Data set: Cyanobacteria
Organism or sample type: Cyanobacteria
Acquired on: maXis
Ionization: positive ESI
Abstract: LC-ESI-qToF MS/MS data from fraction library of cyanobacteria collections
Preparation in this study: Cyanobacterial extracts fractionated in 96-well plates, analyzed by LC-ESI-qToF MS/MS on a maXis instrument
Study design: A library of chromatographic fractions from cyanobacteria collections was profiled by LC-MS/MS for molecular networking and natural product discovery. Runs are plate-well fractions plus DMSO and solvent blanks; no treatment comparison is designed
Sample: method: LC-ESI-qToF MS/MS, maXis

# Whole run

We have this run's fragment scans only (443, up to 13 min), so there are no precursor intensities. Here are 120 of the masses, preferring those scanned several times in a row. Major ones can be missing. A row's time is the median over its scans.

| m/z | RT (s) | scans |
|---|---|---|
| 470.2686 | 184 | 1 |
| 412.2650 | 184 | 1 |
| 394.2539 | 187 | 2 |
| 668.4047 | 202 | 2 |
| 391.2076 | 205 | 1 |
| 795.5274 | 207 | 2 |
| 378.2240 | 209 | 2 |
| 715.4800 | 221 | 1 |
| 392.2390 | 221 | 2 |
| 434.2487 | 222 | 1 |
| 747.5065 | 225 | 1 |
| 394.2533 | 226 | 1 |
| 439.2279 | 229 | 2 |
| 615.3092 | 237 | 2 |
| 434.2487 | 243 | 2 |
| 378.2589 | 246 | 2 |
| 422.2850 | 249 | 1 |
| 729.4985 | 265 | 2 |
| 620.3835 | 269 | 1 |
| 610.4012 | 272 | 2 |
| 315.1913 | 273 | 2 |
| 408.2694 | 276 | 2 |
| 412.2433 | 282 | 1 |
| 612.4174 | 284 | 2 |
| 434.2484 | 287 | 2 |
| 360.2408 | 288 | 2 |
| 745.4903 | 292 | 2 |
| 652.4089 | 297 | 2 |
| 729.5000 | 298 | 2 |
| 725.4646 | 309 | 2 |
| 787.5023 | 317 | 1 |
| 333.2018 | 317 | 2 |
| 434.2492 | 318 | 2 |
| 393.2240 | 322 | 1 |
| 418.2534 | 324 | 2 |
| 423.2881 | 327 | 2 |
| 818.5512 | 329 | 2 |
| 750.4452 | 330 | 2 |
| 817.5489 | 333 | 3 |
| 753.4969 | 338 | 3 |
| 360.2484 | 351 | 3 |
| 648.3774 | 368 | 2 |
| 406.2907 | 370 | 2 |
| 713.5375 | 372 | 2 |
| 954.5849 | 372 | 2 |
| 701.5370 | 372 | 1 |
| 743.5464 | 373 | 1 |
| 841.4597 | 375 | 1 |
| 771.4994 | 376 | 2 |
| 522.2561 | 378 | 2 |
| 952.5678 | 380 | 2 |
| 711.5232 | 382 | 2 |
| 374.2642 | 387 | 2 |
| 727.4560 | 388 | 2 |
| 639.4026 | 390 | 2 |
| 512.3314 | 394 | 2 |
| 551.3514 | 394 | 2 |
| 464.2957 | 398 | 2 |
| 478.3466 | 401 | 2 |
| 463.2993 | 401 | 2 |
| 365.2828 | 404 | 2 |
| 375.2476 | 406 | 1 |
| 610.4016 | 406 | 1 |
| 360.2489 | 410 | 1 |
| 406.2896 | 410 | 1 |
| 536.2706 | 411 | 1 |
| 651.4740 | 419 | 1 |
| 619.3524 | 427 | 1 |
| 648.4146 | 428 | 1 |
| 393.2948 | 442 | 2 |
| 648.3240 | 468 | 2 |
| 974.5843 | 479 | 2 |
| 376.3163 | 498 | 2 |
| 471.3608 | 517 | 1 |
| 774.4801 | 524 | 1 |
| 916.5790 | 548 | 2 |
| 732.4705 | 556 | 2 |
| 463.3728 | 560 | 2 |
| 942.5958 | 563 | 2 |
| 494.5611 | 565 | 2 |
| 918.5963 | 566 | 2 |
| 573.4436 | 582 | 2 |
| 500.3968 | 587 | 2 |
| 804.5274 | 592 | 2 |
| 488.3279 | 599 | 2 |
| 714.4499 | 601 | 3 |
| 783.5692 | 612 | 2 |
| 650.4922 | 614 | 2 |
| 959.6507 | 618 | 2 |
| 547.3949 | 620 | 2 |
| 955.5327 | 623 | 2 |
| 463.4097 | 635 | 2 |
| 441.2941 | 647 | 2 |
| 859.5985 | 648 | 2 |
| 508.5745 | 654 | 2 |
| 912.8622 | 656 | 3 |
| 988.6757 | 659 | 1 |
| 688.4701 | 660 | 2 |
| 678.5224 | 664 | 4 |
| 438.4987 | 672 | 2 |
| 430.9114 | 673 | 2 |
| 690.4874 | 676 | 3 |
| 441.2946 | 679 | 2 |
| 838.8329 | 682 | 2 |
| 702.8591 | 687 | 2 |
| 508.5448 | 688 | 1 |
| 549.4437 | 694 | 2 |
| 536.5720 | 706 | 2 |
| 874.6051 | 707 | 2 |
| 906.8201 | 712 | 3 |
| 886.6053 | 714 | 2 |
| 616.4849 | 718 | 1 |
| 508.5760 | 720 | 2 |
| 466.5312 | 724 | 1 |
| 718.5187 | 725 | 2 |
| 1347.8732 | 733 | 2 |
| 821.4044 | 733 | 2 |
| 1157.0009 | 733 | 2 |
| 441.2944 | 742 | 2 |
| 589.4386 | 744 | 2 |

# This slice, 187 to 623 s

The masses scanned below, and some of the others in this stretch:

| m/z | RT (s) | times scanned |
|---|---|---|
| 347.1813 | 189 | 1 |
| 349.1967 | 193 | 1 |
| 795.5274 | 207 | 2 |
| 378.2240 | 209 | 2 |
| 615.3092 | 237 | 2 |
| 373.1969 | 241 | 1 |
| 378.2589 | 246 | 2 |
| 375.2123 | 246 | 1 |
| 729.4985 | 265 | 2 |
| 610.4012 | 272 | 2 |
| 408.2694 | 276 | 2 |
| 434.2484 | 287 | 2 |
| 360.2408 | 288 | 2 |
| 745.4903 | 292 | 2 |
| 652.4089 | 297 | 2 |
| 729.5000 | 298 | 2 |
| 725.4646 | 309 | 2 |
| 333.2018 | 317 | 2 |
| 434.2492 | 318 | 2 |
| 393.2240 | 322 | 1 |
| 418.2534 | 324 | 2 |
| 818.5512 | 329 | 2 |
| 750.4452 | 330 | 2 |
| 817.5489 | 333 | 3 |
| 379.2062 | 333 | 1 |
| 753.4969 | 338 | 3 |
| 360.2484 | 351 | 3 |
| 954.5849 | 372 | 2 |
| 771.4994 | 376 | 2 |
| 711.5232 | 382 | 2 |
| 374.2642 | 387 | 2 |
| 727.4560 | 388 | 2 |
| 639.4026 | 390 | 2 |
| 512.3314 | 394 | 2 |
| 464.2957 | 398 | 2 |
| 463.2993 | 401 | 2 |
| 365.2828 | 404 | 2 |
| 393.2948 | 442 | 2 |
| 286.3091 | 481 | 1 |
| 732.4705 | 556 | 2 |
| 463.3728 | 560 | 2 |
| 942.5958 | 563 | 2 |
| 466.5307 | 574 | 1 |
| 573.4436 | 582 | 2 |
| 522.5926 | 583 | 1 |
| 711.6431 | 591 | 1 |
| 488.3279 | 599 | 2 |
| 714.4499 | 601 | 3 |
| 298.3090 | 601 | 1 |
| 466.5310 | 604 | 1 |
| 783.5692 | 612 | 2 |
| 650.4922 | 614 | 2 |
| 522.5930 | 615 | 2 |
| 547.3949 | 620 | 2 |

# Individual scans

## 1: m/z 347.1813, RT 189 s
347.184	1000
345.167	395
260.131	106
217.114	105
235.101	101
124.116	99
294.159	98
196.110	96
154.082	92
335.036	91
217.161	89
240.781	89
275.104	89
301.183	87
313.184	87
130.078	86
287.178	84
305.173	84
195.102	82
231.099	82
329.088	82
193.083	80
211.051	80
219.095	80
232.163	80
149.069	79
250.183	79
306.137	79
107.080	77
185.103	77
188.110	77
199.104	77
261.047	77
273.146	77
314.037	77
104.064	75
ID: Tentative composition C18H28NaO5+. Another ion of the same compound would help confirm this.

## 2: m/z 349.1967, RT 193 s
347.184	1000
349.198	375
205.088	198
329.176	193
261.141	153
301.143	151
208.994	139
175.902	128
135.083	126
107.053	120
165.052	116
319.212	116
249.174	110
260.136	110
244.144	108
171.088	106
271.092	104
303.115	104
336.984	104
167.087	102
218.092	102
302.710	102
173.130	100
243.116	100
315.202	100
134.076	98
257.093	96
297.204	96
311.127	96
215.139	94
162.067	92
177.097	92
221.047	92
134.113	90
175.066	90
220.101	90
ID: The ion is C18H30NaO5+. A better scan would help confirm this.

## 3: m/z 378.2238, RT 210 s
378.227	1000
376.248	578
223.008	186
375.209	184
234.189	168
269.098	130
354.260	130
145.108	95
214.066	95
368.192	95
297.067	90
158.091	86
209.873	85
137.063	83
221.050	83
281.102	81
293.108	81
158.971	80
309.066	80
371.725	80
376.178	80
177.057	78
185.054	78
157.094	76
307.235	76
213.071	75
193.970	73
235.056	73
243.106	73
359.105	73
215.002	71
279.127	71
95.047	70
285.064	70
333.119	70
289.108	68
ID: Tentative composition C19H33NNaO5+. Another ion of the same compound would help confirm this. Some main peaks are unassigned, so the spectrum may be mixed.

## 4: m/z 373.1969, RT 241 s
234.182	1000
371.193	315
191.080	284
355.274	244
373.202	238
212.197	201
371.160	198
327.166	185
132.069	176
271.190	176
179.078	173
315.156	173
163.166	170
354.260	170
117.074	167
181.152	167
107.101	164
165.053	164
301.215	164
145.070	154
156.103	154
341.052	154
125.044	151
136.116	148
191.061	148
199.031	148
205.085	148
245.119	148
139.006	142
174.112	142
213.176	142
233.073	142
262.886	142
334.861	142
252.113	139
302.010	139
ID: Tentative composition C20H30NaO5+. A better scan would help confirm this. Some main peaks are unassigned, so the spectrum may be mixed.

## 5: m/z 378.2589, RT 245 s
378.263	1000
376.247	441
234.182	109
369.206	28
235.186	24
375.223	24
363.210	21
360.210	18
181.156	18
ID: Tentative composition C20H37NNaO4+.

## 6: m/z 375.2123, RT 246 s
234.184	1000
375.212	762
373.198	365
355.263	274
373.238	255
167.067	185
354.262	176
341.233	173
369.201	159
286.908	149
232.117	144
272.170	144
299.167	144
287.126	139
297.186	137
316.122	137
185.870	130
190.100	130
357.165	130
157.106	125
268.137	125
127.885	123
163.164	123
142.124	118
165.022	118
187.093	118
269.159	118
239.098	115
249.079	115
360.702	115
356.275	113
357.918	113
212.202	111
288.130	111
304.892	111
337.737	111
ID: Tentative composition C20H32NaO5+. Another ion of the same compound would help confirm this. Some main peaks are unassigned, so the spectrum may be mixed.

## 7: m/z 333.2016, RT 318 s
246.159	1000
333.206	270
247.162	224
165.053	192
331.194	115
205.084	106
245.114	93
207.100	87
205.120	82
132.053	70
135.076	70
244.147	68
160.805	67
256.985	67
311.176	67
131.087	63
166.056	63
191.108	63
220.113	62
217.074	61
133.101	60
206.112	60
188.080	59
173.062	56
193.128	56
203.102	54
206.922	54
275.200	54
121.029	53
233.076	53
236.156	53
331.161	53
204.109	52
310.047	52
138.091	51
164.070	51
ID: Likely formula C18H30O4 ([M+Na]+, ion C18H30NaO4+). A better scan would help confirm this. (p = 0.73).
Fragment ions: 121.029 C7H5O2+; 191.108 C12H15O2+; 203.102 C11H16NaO2+; 205.084 C10H14NaO3+; 233.076 C11H14NaO4+; 245.114 C13H18NaO3+ loss of C5H12O; 333.206 C18H30NaO4+ (precursor)

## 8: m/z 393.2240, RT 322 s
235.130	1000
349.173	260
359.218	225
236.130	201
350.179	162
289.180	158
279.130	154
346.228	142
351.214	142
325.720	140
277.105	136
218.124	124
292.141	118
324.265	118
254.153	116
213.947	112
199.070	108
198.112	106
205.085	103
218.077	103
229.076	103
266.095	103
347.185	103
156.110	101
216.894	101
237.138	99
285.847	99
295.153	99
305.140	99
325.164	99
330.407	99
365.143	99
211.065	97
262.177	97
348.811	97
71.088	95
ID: Tentative composition C20H34NaO6+. A better scan would help confirm this.

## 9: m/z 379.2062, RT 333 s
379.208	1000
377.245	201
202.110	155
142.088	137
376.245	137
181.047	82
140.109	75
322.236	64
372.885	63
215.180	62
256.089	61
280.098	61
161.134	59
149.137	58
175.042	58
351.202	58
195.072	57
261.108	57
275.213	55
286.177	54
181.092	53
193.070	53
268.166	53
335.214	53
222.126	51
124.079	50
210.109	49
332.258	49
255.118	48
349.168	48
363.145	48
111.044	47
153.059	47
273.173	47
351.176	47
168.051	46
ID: Tentative composition C23H32NaOS+. Another ion of the same compound would help confirm this.

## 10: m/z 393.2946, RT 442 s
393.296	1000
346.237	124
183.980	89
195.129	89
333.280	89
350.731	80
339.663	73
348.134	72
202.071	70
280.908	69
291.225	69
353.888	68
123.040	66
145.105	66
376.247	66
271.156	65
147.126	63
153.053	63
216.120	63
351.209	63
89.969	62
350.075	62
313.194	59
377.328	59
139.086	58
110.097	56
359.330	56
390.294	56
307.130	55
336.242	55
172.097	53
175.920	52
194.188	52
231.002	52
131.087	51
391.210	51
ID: Tentative composition C22H42NaO4+. A better scan would help confirm this.

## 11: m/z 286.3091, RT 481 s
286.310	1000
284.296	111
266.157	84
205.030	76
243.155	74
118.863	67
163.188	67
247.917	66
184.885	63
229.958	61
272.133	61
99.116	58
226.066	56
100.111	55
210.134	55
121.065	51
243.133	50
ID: Tentative composition C18H40NO+. A better scan would help confirm this.

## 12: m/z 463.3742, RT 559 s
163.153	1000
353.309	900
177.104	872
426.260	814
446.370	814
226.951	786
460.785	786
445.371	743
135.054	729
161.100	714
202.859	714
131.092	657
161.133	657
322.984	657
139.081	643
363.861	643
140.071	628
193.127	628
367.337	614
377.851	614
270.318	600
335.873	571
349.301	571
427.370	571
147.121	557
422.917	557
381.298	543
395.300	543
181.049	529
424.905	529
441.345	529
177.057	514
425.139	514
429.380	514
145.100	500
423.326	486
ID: Tentative composition C29H51O4+. A better scan would help confirm this. Some main peaks are unassigned, so the spectrum may be mixed.

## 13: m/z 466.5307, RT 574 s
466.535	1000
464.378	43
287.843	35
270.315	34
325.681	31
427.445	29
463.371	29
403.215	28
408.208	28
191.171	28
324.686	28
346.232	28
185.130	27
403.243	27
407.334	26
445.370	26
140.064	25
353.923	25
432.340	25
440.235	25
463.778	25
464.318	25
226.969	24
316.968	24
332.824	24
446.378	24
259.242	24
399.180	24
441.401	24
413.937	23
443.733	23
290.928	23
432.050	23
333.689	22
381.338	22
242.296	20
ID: Tentative composition C32H68N+. A better scan would help confirm this.

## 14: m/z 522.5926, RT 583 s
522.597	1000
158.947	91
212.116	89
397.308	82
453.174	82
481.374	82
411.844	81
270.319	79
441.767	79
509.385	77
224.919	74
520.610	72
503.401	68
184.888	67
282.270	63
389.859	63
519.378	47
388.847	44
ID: Tentative composition C36H76N+. A better scan would help confirm this.

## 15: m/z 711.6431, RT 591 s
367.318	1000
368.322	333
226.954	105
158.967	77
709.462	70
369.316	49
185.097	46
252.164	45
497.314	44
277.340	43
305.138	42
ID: Tentative composition C42H88NaO6+. A better scan would help confirm this. (p = 0.61)

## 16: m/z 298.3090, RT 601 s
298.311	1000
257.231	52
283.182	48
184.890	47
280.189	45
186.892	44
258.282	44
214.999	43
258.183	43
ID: Tentative composition C19H40NO+. A better scan would help confirm this.

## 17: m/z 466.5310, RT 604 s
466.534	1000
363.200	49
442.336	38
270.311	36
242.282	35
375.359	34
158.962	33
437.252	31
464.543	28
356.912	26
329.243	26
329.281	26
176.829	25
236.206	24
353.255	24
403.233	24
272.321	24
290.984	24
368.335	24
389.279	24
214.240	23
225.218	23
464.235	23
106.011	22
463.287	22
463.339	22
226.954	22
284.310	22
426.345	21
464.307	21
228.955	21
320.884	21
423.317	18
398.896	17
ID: Tentative composition C32H68N+. A better scan would help confirm this.

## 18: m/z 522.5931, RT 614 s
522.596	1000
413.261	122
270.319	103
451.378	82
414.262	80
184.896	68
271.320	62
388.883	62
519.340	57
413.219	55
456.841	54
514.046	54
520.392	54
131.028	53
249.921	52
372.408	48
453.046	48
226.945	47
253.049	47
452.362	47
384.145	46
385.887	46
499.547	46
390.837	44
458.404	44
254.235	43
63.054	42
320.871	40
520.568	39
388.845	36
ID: Tentative composition C36H76N+. A better scan would help confirm this.

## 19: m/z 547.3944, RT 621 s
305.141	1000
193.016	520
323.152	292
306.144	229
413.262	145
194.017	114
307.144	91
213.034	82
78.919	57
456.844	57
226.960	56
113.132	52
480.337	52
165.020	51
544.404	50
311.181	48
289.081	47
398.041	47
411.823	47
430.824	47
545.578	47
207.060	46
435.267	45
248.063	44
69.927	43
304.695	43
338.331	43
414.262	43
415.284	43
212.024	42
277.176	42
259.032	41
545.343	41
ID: Likely formula C33H54O6 ([M+H]+, ion C33H55O6+). (p = 0.76). Likely class: Benzene and substituted derivatives.
Fragment ions: 113.132 C8H17+; 305.141 C17H21O5+; 323.152 C17H23O6+; 415.284 C26H39O4+
Structure candidates for C33H54O6 [M+H]+, most likely first: Tris(2-ethylhexyl)trimellitate, CCCCC(CC)COC(=O)c1ccc(C(=O)OCC(CC)CCCC)c(C(=O)OCC(CC)CCCC)c1 (20%); tris(2-methylheptyl) benzene-1,2,4-tricarboxylate, CCCCCC(C)COC(=O)c1ccc(C(=O)OCC(C)CCCCC)c(C(=O)OCC(C)CCCCC)c1 (18%); trioctyl benzene-1,2,4-tricarboxylate, CCCCCCCCOC(=O)c1ccc(C(=O)OCCCCCCCC)c(C(=O)OCCCCCCCC)c1 (17%); CCCCCC(C)COC(=O)c1ccc(C(=O)OCCC(C)CCCC)c(C(=O)OCCCCC(C)CC)c1 (8%); other (37%)

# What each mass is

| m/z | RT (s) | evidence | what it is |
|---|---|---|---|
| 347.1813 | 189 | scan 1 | tentatively C18H28NaO5+ |
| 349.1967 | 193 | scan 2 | probably C18H30NaO5+ |
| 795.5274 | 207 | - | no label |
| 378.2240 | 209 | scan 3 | tentatively C19H33NNaO5+ (the spectrum may be mixed) |
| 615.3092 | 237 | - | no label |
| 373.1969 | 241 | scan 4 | tentatively C20H30NaO5+ (the spectrum may be mixed) |
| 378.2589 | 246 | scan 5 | tentatively C20H37NNaO4+ |
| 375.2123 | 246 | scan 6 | tentatively C20H32NaO5+ (the spectrum may be mixed) |
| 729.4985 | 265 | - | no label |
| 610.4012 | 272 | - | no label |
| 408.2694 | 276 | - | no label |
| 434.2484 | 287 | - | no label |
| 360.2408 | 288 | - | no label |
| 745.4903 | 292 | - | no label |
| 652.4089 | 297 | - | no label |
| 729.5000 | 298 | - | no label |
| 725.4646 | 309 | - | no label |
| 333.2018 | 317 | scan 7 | probably C18H30O4 [M+Na]+ |
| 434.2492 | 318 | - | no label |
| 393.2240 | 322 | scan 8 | tentatively C20H34NaO6+ |
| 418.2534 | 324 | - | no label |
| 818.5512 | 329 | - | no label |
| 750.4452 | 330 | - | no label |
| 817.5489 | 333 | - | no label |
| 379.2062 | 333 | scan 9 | tentatively C23H32NaOS+ |
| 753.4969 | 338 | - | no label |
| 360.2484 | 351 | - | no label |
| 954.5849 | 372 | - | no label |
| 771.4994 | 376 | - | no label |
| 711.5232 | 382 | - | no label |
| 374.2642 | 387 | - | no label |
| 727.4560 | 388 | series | likely a PEG-type polymer or detergent, in a series with steps of C2H4O |
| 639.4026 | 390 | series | likely a PEG-type polymer or detergent, in a series with steps of C2H4O |
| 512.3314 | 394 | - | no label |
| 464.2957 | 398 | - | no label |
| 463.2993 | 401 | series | likely a PEG-type polymer or detergent, in a series with steps of C2H4O |
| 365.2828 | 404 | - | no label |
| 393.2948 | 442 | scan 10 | tentatively C22H42NaO4+ |
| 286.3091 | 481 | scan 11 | tentatively C18H40NO+ |
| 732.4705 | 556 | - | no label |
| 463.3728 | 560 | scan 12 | tentatively C29H51O4+ (the spectrum may be mixed) |
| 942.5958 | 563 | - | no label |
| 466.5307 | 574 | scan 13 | tentatively C32H68N+ |
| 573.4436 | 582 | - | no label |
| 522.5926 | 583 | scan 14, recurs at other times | tentatively C36H76N+ (perhaps background, or a peak's tail) |
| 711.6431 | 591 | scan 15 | tentatively C42H88NaO6+ |
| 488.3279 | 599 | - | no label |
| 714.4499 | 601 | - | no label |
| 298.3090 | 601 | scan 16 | tentatively C19H40NO+ |
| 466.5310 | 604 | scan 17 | tentatively C32H68N+ |
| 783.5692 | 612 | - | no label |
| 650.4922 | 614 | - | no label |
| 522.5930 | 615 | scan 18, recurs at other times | tentatively C36H76N+ (perhaps background, or a peak's tail) |
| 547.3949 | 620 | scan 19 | probably C33H54O6 [M+H]+ |